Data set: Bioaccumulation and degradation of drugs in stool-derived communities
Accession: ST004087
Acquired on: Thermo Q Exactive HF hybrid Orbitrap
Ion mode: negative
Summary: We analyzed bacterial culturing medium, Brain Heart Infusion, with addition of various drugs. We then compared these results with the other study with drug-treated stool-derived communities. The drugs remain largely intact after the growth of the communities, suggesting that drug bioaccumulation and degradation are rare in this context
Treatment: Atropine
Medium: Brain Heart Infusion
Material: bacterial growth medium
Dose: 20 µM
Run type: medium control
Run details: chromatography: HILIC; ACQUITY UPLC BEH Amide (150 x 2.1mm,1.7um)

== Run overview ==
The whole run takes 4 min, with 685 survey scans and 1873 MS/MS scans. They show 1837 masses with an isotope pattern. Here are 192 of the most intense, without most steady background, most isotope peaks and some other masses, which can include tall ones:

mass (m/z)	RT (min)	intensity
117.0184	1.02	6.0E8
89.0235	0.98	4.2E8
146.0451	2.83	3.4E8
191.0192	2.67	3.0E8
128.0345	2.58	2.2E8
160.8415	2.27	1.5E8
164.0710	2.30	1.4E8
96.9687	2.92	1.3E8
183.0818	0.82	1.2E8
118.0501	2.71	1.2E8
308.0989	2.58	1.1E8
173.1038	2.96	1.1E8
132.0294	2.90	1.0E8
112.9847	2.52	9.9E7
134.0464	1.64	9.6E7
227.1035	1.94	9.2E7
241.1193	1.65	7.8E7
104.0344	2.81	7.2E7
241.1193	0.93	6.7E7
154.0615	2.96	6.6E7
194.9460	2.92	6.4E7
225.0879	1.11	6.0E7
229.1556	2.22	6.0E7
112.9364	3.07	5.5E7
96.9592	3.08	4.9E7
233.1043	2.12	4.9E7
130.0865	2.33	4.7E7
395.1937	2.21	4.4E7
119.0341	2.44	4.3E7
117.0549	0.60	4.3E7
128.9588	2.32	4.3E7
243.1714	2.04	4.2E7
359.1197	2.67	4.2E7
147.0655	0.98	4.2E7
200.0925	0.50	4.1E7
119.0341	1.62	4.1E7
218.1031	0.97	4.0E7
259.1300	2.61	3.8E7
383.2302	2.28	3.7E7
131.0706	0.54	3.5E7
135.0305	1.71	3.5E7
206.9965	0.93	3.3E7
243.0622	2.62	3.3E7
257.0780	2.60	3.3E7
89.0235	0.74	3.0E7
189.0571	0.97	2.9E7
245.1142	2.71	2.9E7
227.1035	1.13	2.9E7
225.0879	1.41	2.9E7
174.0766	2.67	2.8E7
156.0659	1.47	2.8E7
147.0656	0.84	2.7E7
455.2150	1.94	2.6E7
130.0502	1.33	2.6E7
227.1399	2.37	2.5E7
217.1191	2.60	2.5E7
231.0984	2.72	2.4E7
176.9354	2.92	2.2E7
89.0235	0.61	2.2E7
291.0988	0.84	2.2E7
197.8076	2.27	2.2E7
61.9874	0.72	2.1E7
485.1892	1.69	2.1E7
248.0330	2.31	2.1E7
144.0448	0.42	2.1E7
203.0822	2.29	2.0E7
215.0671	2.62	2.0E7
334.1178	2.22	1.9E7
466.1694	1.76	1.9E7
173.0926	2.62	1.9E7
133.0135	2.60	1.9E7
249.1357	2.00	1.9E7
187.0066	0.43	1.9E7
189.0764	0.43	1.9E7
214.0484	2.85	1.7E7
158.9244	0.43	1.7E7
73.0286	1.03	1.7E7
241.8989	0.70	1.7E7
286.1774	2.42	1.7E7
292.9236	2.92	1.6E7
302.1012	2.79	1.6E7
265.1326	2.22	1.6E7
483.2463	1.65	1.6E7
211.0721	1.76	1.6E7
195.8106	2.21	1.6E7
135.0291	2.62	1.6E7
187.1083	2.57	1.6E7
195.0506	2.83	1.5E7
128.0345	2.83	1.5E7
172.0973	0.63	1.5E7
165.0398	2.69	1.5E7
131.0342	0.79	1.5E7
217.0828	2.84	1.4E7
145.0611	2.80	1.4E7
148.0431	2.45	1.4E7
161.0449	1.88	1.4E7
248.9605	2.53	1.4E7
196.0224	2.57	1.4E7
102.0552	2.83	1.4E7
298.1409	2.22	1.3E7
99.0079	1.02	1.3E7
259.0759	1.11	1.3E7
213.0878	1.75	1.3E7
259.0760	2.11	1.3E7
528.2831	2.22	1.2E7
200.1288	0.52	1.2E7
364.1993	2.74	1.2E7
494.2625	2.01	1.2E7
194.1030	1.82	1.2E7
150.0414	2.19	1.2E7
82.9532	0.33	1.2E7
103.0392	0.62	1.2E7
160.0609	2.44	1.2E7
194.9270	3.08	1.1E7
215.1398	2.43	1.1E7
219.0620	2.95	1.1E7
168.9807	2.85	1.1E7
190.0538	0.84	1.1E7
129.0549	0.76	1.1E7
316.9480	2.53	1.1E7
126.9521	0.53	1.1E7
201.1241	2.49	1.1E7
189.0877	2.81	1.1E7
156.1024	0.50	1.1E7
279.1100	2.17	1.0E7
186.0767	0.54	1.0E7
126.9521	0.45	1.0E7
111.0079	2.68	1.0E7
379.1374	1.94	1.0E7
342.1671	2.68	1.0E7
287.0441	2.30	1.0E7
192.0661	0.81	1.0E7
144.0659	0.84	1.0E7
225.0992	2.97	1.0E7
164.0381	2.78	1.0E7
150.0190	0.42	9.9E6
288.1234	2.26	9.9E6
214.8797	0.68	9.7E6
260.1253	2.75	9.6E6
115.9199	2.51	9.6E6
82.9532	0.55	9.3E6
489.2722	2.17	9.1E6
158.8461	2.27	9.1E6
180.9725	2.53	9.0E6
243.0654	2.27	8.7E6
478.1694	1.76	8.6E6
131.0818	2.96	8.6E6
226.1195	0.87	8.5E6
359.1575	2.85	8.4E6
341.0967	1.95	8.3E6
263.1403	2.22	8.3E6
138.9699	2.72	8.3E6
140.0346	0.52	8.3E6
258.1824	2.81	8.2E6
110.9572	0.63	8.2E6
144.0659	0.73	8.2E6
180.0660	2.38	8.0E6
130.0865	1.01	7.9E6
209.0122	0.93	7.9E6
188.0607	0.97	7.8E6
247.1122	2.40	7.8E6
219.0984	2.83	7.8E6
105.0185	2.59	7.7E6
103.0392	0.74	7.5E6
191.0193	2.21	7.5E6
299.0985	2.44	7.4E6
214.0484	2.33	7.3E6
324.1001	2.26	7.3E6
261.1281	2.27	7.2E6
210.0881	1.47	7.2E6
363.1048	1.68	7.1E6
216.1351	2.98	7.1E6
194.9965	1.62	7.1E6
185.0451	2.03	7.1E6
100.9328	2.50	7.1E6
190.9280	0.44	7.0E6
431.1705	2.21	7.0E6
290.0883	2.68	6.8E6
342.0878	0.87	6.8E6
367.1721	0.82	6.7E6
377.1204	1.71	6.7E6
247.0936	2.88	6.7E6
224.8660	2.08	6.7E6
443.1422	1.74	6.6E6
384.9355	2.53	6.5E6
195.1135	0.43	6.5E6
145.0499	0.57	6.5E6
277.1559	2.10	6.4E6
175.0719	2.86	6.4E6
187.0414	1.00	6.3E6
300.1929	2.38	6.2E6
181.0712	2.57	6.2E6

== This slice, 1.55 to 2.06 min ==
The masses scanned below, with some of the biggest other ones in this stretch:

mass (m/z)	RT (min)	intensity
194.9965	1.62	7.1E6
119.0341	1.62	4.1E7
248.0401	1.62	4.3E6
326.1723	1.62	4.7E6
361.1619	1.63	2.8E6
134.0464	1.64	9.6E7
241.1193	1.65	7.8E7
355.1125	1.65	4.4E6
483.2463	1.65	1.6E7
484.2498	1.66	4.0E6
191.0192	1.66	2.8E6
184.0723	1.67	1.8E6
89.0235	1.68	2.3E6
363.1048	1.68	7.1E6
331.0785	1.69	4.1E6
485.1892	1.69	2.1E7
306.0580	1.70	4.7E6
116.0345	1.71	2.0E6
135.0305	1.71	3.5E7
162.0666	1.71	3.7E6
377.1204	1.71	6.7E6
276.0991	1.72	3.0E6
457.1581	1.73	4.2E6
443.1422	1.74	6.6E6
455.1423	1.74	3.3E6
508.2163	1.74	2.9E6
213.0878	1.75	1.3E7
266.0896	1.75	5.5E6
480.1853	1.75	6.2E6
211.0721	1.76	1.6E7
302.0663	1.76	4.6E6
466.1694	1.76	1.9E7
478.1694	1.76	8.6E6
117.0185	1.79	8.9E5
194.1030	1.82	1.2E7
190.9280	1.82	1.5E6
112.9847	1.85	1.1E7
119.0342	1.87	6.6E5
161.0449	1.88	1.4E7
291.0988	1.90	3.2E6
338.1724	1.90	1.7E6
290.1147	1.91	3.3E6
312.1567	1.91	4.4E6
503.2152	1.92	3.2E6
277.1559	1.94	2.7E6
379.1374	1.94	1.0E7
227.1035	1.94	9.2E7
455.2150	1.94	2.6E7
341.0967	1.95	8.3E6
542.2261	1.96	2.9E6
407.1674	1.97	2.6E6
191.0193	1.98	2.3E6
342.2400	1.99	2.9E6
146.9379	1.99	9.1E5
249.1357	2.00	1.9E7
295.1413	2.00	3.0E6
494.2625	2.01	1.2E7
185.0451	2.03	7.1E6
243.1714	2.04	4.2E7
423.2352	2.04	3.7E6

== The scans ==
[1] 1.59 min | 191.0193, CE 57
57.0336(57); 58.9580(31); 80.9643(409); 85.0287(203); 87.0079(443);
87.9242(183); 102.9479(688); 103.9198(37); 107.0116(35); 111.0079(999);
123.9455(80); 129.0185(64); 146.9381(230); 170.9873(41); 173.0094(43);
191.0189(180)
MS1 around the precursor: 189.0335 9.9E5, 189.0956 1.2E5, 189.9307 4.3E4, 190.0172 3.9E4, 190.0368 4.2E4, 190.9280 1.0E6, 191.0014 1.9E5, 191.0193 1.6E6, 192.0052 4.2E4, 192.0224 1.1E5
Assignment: Likely Citric acid, O=C(O)CC(O)(CC(=O)O)C(=O)O (C6H8O7, [M-H]-). Estimated probability 0.86.
Assigned peaks: 57.0336: C3H5O- (C3H2O6 lost); 85.0287: C4H5O2- (C2H2O5 lost); 87.0079: C3H3O3- (C3H4O4 lost); 111.0079: C5H3O3- (CH4O4 lost); 129.0185: C5H5O4- (CH2O3 lost); 173.0094: C6H5O6- (H2O lost); 191.0189: precursor
Structure candidates for C6H8O7 [M-H]-, most likely first: Citric acid, O=C(O)CC(O)(CC(=O)O)C(=O)O: 0.86; none of these: 0.14

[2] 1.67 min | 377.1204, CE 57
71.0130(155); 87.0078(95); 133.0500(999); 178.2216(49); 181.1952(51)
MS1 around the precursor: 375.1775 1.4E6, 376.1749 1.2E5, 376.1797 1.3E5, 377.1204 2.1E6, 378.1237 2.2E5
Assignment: Ranked ion formulas (unconfirmed): C14H21N2O10- 0.29; C19H21O8- 0.11. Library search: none.

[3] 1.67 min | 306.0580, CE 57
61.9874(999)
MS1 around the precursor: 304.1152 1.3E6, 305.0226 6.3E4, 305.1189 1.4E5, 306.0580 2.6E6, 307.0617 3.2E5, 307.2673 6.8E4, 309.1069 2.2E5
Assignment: Likely inorganic or metal-containing ion. Estimated probability 0.65.

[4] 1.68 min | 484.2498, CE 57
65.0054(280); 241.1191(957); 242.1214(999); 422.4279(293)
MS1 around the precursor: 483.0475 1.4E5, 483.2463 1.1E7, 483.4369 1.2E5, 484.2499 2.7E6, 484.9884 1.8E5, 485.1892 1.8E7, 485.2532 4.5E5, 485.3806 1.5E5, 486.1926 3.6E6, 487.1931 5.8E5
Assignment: Ion formula probably C22H35N4O8-. What was isolated is the M+1 isotope of that ion. Estimated probability 0.85.

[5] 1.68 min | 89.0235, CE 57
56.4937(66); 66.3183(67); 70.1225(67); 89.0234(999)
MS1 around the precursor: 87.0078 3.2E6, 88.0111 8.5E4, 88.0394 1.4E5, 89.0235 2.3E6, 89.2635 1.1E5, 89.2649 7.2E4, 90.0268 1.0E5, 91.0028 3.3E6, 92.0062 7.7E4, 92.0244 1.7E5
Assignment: Composition C3H5O3-; not identified further. A better scan would help confirm this.

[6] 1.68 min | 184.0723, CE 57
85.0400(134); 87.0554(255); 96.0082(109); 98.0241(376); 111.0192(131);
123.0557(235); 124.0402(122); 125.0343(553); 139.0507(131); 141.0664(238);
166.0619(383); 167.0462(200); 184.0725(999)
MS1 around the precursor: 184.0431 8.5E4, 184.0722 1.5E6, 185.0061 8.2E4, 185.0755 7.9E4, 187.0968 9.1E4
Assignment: [M-H]- of C7H11N3O3; a weak lead is 2-(5-methyl-3,6-dioxopiperazin-2-yl)acetamide, CC1NC(=O)C(CC(N)=O)NC1=O or something close to it. Estimated probability 0.68.
Assigned peaks: 85.0400: C3H5N2O- (C4H5NO2 lost); 87.0554: C3H7N2O- (C4H3NO2 lost); 96.0082: C4H2NO2- (C3H8N2O lost); 98.0241: C4H4NO2- (C3H6N2O lost); 111.0192: C4H3N2O2- (C3H7NO lost); 123.0557: C6H7N2O- (CH3NO2 lost); 124.0402: C6H6NO2- (CH4N2O lost); 125.0343: C5H5N2O2- (C2H5NO lost); 139.0507: C6H7N2O2- (CH3NO lost); 141.0664: C6H9N2O2- (HNCO lost); 166.0619: C7H8N3O2- (H2O lost); 167.0462: C7H7N2O3- (NH3 lost); 184.0725: precursor

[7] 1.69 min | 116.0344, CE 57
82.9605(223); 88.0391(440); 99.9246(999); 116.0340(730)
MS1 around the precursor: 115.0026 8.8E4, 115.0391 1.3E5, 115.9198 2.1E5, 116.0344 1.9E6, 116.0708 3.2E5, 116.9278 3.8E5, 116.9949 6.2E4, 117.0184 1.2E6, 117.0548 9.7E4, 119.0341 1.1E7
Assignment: Composition C4H6NO3-; not identified further. A better scan would help confirm this.

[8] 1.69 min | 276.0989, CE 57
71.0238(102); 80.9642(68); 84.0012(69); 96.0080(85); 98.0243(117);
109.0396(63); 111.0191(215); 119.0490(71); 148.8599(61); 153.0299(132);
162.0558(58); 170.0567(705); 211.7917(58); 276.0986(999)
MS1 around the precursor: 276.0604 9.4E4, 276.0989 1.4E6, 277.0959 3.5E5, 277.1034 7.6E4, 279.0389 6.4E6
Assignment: C13H14N3O4-; most likely C13H15N3O4 as [M-H]-. No structure assigned. Estimated probability 0.89.
Assigned peaks: 71.0238: C2H3N2O-; 96.0080: C4H2NO2- (C9H12N2O2 lost); 98.0243: C4H4NO2- (C9H10N2O2 lost); 109.0396: C5H5N2O- (C8H9NO3 lost); 111.0191: C4H3N2O2- (C9H11NO2 lost); 119.0490: C8H7O- (C5H7N3O3 lost); 153.0299: C6H5N2O3- (C7H9NO lost); 162.0558: C9H8NO2- (C4H6N2O2 lost); 170.0567: C6H8N3O3- (C7H6O lost); 276.0986: precursor
Structure candidates for C13H15N3O4 [M-H]-, most likely first: NC(=O)CC1NC(=O)C(Cc2ccc(O)cc2)NC1=O (in silico): 0.18; O=C1CNC(=O)C(Cc2ccc(O)cc2)NC(=O)CN1 (in silico): 0.03; none of these: 0.79

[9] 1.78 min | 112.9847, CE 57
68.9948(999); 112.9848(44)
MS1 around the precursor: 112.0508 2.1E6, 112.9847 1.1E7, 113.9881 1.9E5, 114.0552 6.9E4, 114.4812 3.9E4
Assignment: [M-H]- of C2HF3O2; best candidate, uncertain: Trifluoroacetic acid, O=C(O)C(F)(F)F. Estimated probability 0.60.
Assigned peaks: 68.9948: CF3- (CO2 lost); 112.9848: precursor
Structure candidates for C2HF3O2 [M-H]-, most likely first: Trifluoroacetic acid, O=C(O)C(F)(F)F: 0.60; none of these: 0.40

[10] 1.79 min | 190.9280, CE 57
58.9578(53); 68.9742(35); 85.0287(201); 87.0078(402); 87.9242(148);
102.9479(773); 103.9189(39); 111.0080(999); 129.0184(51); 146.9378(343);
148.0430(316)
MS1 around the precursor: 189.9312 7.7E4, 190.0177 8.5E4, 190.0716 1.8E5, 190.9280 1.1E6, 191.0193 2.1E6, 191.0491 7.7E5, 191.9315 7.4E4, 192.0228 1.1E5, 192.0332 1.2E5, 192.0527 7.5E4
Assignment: Likely inorganic or metal-containing ion. Estimated probability 0.80. The spectrum may be mixed.

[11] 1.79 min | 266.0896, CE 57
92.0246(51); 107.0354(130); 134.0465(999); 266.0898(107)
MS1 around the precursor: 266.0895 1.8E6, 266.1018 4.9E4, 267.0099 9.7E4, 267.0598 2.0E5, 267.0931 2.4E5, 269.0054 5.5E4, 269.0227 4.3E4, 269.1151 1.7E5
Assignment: Likely Adenosine, Nc1ncnc2c1ncn2C1OC(CO)C(O)C1O (C10H13N5O4, [M-H]-). Estimated probability 0.78.
Assigned peaks: 92.0246: C4H2N3- (C6H10N2O4 lost); 134.0465: C5H4N5- deprotonated adenine; 266.0898: precursor
Structure candidates for C10H13N5O4 [M-H]-, most likely first: Adenosine, Nc1ncnc2c1ncn2C1OC(CO)C(O)C1O: 0.78; none of these: 0.22

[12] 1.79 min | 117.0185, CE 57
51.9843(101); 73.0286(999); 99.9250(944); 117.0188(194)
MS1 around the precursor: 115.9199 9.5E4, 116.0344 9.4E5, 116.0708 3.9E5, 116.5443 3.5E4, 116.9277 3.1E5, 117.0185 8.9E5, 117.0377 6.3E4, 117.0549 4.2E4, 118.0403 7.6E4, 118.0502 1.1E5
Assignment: C4H5O4-; most likely C4H6O4 as [M-H]-. No structure assigned.

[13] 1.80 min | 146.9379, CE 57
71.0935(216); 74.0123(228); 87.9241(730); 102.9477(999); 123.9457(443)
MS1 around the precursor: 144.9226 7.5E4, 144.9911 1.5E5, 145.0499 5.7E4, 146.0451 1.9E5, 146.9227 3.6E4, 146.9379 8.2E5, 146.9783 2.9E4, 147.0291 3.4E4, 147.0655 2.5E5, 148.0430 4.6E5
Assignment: Reads as iron adduct ion (FeC2H3O4-). Estimated probability 0.96.

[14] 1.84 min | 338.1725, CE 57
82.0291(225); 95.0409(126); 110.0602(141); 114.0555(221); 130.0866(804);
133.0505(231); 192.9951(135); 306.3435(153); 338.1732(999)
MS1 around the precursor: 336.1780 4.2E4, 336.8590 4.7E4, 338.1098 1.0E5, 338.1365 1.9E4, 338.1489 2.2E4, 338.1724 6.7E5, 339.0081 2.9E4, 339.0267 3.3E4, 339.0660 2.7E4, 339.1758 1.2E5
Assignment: C16H24N3O5-; most likely C16H25N3O5 as [M-H]-. No structure assigned. A better scan would help confirm this. Estimated probability 0.83.
Assigned peaks: 82.0291: C4H4NO-; 110.0602: C6H8NO-; 114.0555: C5H8NO2-; 130.0866: C6H12NO2-; 133.0505: C5H9O4-; 338.1732: precursor
Structure candidates for C16H25N3O5 [M-H]-, most likely first: CCC(C)C(NC(=O)C1CCCN1C(=O)C1CCC(=O)N1)C(=O)O (in silico): 0.06; CC(C)CC(NC(=O)C1CCCN1C(=O)C1CCC(=O)N1)C(=O)O (in silico): 0.04; none of these: 0.90

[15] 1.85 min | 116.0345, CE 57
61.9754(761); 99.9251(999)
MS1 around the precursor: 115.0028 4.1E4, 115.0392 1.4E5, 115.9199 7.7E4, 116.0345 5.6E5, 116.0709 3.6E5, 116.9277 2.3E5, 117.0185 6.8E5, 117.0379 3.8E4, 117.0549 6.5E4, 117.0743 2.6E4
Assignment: Composition C4H6NO3-; not identified further. A better scan would help confirm this.

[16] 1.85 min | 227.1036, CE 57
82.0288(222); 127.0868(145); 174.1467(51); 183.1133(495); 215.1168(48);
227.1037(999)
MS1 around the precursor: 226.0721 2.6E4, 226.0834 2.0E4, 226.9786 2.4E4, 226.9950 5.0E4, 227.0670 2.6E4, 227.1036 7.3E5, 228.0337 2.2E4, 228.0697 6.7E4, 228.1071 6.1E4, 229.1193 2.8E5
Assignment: Likely Pyroglutamylvaline, CC(C)C(NC(=O)C1CCC(=O)N1)C(=O)O or a close isomer (C10H16N2O4, [M-H]-). Estimated probability 0.84.
Assigned peaks: 82.0288: C4H4NO- (C6H11NO3 lost); 127.0868: C6H11N2O- (C4H4O3 lost); 183.1133: C9H15N2O2- (CO2 lost); 227.1037: precursor

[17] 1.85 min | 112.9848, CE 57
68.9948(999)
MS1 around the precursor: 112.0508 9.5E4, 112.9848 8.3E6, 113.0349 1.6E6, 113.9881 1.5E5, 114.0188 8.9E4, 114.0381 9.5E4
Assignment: Likely Trifluoroacetic acid, O=C(O)C(F)(F)F (C2HF3O2, [M-H]-). A better scan would help confirm this. Estimated probability 0.77.
Assigned peaks: 68.9948: CF3- (CO2 lost)
Structure candidates for C2HF3O2 [M-H]-, most likely first: Trifluoroacetic acid, O=C(O)C(F)(F)F: 0.77; none of these: 0.23

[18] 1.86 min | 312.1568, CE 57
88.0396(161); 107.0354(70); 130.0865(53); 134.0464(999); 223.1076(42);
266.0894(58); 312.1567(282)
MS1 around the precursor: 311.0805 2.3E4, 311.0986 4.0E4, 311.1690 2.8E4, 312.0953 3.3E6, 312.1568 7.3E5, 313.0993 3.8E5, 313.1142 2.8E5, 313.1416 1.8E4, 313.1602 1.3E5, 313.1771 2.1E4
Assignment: C14H22N3O5-; most likely C14H23N3O5 as [M-H]-. No structure assigned. A better scan would help confirm this. Estimated probability 0.88. The spectrum may be mixed.
Assigned peaks: 88.0396: C3H6NO2-; 107.0354: C3H7O4-; 130.0865: C6H12NO2- (C8H10N2O3 lost); 134.0464: C4H8NO4- (C10H14N2O lost); 223.1076: C11H15N2O3- (C3H7NO2 lost); 312.1567: precursor
Structure candidates for C14H23N3O5 [M-H]-, most likely first: CCC(C)C(NC(=O)C1CCC(=O)N1)C(=O)NC(C)C(=O)O (in silico): 0.09; CC(C)CC(NC(=O)C1CCC(=O)N1)C(=O)NC(C)C(=O)O (in silico): 0.04; none of these: 0.87

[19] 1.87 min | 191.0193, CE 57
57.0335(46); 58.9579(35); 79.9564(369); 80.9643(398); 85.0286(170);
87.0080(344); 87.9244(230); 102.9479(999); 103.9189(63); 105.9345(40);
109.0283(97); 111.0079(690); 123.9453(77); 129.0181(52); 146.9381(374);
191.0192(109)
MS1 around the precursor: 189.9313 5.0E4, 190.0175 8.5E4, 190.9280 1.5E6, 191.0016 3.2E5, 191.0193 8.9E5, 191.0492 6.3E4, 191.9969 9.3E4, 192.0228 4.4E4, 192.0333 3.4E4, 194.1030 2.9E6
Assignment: Composition C6H7O7-; not identified further. Much of the strong signal is not assigned to this ion. The spectrum may be mixed.

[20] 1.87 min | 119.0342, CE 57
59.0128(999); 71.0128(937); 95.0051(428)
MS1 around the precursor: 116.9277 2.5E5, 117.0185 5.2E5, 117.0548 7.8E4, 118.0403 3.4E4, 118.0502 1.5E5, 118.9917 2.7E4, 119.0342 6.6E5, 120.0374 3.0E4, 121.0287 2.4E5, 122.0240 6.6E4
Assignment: Ion formula probably C4H7O4-. Estimated probability 0.89.
Assigned peaks: 59.0128: C2H3O2- (C2H4O2 lost); 71.0128: C3H3O2- (CH4O2 lost)

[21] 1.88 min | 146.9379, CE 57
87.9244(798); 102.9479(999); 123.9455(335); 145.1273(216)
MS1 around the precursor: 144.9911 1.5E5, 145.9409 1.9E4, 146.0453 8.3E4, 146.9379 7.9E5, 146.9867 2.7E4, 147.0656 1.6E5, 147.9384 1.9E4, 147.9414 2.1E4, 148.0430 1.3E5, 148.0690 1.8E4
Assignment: Reads as iron adduct ion (FeC2H3O4-). Estimated probability 0.96.

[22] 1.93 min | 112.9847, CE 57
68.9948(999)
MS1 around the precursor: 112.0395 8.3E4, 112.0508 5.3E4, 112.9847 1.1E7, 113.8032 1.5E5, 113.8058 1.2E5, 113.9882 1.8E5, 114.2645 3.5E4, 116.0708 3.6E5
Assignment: Likely Trifluoroacetic acid, O=C(O)C(F)(F)F (C2HF3O2, [M-H]-). A better scan would help confirm this. Estimated probability 0.77.
Assigned peaks: 68.9948: CF3- (CO2 lost)
Structure candidates for C2HF3O2 [M-H]-, most likely first: Trifluoroacetic acid, O=C(O)C(F)(F)F: 0.77; none of these: 0.23

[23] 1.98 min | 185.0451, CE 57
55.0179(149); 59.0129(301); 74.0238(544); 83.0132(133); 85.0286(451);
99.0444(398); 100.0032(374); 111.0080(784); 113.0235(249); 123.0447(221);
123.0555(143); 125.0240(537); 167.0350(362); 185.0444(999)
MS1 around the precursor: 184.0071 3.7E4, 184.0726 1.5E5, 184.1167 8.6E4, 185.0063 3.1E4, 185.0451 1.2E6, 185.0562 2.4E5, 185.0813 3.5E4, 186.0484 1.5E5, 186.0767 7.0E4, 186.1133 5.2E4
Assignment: Neutral losses: H2O to 167.0350, C2H4O2 to 125.0240, C3H2O3 to 99.0444. No confident formula. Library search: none.

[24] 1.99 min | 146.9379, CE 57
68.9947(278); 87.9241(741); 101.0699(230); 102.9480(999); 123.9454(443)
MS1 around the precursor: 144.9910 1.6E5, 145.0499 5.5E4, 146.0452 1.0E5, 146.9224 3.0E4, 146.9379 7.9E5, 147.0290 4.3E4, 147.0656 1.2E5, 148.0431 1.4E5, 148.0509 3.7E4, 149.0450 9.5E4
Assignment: Reads as iron adduct ion (FeC2H3O4-). Estimated probability 0.96.

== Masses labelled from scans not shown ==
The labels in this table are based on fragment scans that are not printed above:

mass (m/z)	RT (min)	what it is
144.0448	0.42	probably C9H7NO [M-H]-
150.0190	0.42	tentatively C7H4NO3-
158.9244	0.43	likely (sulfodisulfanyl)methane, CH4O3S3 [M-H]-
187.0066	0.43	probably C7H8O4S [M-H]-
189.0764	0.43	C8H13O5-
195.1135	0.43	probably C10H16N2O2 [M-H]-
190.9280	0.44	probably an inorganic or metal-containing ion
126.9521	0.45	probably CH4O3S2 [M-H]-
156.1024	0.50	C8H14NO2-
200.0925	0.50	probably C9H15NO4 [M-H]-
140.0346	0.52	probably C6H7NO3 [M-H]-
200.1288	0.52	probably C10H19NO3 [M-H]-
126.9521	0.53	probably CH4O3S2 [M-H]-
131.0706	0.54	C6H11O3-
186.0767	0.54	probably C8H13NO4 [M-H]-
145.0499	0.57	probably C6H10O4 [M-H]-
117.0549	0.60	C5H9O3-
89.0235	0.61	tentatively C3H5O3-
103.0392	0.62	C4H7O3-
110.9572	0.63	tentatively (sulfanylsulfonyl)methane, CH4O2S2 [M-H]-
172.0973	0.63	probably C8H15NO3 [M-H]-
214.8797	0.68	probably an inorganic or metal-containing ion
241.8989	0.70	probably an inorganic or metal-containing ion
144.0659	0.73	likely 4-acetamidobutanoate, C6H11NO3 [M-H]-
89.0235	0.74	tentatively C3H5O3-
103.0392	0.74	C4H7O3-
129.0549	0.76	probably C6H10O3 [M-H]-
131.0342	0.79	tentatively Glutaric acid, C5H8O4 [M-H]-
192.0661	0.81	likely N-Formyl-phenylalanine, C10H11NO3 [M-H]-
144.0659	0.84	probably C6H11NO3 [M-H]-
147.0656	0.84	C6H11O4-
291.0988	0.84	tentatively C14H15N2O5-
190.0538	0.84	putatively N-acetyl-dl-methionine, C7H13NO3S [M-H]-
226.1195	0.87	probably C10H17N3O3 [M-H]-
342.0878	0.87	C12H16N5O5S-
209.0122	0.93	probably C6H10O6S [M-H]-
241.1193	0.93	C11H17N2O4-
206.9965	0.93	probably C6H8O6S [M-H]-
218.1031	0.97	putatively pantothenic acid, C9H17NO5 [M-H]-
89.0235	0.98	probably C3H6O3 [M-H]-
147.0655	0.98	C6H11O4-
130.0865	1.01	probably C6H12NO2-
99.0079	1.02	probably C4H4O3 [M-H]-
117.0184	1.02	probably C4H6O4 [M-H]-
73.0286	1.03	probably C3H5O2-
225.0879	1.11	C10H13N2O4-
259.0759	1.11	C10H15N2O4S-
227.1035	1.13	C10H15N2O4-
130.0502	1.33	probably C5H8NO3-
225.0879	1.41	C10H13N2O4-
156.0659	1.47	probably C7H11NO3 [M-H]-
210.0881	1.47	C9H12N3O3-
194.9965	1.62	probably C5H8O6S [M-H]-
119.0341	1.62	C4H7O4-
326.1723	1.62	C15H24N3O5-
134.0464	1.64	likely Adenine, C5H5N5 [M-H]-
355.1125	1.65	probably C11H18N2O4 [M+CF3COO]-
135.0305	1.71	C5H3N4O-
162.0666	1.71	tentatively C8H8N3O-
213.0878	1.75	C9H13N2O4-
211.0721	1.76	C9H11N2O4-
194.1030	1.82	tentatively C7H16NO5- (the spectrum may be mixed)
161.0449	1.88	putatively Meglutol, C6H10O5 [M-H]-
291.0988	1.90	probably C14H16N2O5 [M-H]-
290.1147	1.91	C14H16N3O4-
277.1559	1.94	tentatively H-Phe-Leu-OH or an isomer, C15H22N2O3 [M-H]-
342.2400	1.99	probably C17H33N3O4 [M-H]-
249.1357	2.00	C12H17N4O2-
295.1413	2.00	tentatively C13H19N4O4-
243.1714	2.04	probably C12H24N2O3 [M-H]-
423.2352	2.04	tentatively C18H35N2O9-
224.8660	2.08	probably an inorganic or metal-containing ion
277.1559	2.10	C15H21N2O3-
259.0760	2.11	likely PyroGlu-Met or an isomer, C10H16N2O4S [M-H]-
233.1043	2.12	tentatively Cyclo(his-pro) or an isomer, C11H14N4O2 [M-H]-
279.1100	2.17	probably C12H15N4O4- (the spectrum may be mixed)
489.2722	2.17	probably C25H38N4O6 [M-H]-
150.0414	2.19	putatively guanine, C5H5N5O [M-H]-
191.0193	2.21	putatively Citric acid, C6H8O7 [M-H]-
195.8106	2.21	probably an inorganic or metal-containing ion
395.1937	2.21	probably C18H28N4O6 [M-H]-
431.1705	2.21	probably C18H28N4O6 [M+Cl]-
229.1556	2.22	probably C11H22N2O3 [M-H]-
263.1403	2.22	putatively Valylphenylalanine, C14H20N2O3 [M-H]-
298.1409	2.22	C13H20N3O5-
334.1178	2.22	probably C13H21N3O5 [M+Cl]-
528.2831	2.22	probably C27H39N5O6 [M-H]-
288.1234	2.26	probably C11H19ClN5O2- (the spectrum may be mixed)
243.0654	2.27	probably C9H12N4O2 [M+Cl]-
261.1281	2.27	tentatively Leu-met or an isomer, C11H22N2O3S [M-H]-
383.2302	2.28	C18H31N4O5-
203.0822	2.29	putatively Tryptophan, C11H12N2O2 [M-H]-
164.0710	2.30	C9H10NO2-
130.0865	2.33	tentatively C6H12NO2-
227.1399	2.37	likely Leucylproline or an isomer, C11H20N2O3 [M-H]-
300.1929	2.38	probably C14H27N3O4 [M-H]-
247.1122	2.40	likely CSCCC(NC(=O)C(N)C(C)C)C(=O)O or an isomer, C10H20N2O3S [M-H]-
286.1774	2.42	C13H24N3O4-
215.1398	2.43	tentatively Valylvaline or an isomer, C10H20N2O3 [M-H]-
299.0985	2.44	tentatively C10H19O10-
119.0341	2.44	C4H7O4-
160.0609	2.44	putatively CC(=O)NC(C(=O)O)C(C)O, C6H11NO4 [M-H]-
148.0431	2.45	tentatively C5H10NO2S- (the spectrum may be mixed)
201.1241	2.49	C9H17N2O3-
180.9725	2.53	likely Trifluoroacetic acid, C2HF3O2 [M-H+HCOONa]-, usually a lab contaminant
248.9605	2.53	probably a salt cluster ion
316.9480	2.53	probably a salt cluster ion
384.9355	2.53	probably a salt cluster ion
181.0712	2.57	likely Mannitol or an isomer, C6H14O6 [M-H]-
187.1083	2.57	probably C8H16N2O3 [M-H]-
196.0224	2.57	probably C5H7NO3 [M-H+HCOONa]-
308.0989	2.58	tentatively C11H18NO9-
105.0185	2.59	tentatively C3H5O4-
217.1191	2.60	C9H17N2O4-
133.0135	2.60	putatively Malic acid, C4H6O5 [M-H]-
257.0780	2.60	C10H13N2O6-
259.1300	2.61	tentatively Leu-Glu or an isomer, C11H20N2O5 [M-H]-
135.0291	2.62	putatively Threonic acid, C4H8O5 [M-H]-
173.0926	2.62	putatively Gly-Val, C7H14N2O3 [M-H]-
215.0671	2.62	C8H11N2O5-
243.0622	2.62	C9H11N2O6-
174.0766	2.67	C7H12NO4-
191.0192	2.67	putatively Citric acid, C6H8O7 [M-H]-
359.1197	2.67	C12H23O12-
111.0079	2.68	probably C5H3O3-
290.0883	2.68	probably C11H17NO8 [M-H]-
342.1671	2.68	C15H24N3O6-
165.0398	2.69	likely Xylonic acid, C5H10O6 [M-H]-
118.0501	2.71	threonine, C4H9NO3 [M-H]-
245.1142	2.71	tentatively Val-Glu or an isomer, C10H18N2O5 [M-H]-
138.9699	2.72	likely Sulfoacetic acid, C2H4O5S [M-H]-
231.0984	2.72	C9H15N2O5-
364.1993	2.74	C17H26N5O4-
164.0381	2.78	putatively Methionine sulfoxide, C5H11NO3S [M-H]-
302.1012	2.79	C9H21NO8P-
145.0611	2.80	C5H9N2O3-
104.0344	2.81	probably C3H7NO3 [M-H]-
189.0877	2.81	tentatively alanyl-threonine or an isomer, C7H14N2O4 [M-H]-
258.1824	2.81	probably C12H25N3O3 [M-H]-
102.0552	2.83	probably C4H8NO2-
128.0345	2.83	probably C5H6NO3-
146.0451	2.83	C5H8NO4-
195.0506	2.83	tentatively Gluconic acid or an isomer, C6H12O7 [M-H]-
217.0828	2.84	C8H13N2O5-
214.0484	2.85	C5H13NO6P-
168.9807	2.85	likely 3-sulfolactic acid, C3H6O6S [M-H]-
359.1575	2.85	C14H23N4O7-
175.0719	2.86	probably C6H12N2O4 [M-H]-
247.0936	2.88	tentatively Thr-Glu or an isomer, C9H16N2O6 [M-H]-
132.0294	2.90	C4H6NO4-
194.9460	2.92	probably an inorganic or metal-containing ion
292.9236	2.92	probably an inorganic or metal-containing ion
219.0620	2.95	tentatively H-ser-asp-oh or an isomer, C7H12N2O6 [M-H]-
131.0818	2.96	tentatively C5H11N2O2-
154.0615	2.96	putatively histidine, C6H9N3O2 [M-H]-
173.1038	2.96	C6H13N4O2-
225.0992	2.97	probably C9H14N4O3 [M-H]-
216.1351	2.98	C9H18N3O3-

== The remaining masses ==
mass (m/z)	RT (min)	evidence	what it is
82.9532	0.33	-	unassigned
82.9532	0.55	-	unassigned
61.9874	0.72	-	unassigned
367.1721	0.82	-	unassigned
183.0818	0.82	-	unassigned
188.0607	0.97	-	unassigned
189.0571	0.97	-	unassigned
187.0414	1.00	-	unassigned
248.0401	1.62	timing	probably [M+CF3COO]- of the molecule that gives 134.0464 (likely Adenine)
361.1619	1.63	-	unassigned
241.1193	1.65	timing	probably [M-H]- of the molecule that gives 355.1125 (C11H18N2O4)
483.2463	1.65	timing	probably [2M-H]- of the molecule that gives 355.1125 (C11H18N2O4)
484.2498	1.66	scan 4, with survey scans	probably an isotope peak of 483.2463
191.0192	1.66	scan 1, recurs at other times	likely Citric acid, C6H8O7 [M-H]- (perhaps background, or a peak's tail)
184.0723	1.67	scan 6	tentatively 2-(5-methyl-3,6-dioxopiperazin-2-yl)acetamide or an isomer, C7H11N3O3 [M-H]-
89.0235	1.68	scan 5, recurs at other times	probably C3H5O3- (perhaps background, or a peak's tail)
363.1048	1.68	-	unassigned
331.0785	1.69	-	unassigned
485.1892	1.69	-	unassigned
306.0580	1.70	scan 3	probably an inorganic or metal-containing ion
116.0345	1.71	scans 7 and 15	probably C4H6NO3-
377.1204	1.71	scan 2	unassigned
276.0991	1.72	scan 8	probably C13H15N3O4 [M-H]-
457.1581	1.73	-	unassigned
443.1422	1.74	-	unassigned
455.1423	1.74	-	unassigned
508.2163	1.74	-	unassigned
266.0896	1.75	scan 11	likely Adenosine, C10H13N5O4 [M-H]-
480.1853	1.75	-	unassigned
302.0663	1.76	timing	probably [M+Cl]- of the molecule that gives 266.0896 (likely Adenosine)
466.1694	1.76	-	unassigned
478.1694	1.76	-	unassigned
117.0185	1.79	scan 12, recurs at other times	probably C4H6O4 [M-H]- (perhaps background, or a peak's tail)
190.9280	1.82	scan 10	probably an inorganic or metal-containing ion
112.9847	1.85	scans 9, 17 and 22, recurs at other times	likely Trifluoroacetic acid, C2HF3O2 [M-H]-, usually a lab contaminant (perhaps background, or a peak's tail)
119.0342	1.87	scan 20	tentatively C4H7O4-
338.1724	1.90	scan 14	probably C16H25N3O5 [M-H]-
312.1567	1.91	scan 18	probably C14H23N3O5 [M-H]- (the spectrum may be mixed)
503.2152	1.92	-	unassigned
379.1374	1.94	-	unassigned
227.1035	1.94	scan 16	likely Pyroglutamylvaline or an isomer, C10H16N2O4 [M-H]-
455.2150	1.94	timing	probably [2M-H]- of the molecule that gives 227.1035 (likely Pyroglutamylvaline or an isomer)
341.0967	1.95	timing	probably [M+CF3COO]- of the molecule that gives 227.1035 (likely Pyroglutamylvaline or an isomer)
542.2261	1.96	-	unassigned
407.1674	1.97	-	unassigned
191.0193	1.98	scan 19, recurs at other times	probably C6H7O7- (the spectrum may be mixed) (perhaps background, or a peak's tail)
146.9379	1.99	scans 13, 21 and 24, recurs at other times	probably an iron adduct ion (perhaps background, or a peak's tail)
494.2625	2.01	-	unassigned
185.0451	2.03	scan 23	unassigned
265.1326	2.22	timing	probably [M+Cl]- of the molecule that gives 229.1556 (C11H22N2O3)
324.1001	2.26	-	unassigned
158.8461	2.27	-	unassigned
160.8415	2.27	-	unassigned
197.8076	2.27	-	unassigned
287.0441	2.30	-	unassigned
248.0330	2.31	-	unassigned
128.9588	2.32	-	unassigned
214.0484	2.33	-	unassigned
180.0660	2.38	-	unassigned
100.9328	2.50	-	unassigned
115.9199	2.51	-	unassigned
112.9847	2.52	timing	probably [M-H]- of the molecule that gives 180.9725 (likely Trifluoroacetic acid), usually a lab contaminant
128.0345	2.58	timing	probably [M-H]- of the molecule that gives 196.0224 (C5H7NO3)
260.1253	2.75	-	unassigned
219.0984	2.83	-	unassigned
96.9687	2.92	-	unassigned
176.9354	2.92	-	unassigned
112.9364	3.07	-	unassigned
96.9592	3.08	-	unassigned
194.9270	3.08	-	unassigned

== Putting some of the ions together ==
- At 1.64 min, 2 masses probably come from one molecule, likely Adenine (C5H5N5): 134.0464 [M-H]- and 248.0401 [M+CF3COO]-.
- At 1.65 min, 3 masses probably come from one molecule, C11H18N2O4: 355.1125 [M+CF3COO]-, 241.1193 [M-H]- and 483.2463 [2M-H]-.
- At 1.75 min, 2 masses probably come from one molecule, likely Adenosine (C10H13N5O4): 266.0896 [M-H]- and 302.0663 [M+Cl]-.
- At 1.94 min, 3 masses probably come from one molecule, likely Pyroglutamylvaline or an isomer (C10H16N2O4): 227.1035 [M-H]-, 341.0967 [M+CF3COO]- and 455.2150 [2M-H]-.
- At 2.22 min, 2 masses probably come from one molecule, C11H22N2O3: 229.1556 [M-H]- and 265.1326 [M+Cl]-.
- At 2.53 min, 2 masses probably come from one molecule, likely Trifluoroacetic acid (C2HF3O2), usually a lab contaminant: 180.9725 [M-H+HCOONa]- and 112.9847 [M-H]-.
- At 2.57 min, 2 masses probably come from one molecule, C5H7NO3: 196.0224 [M-H+HCOONa]- and 128.0345 [M-H]-.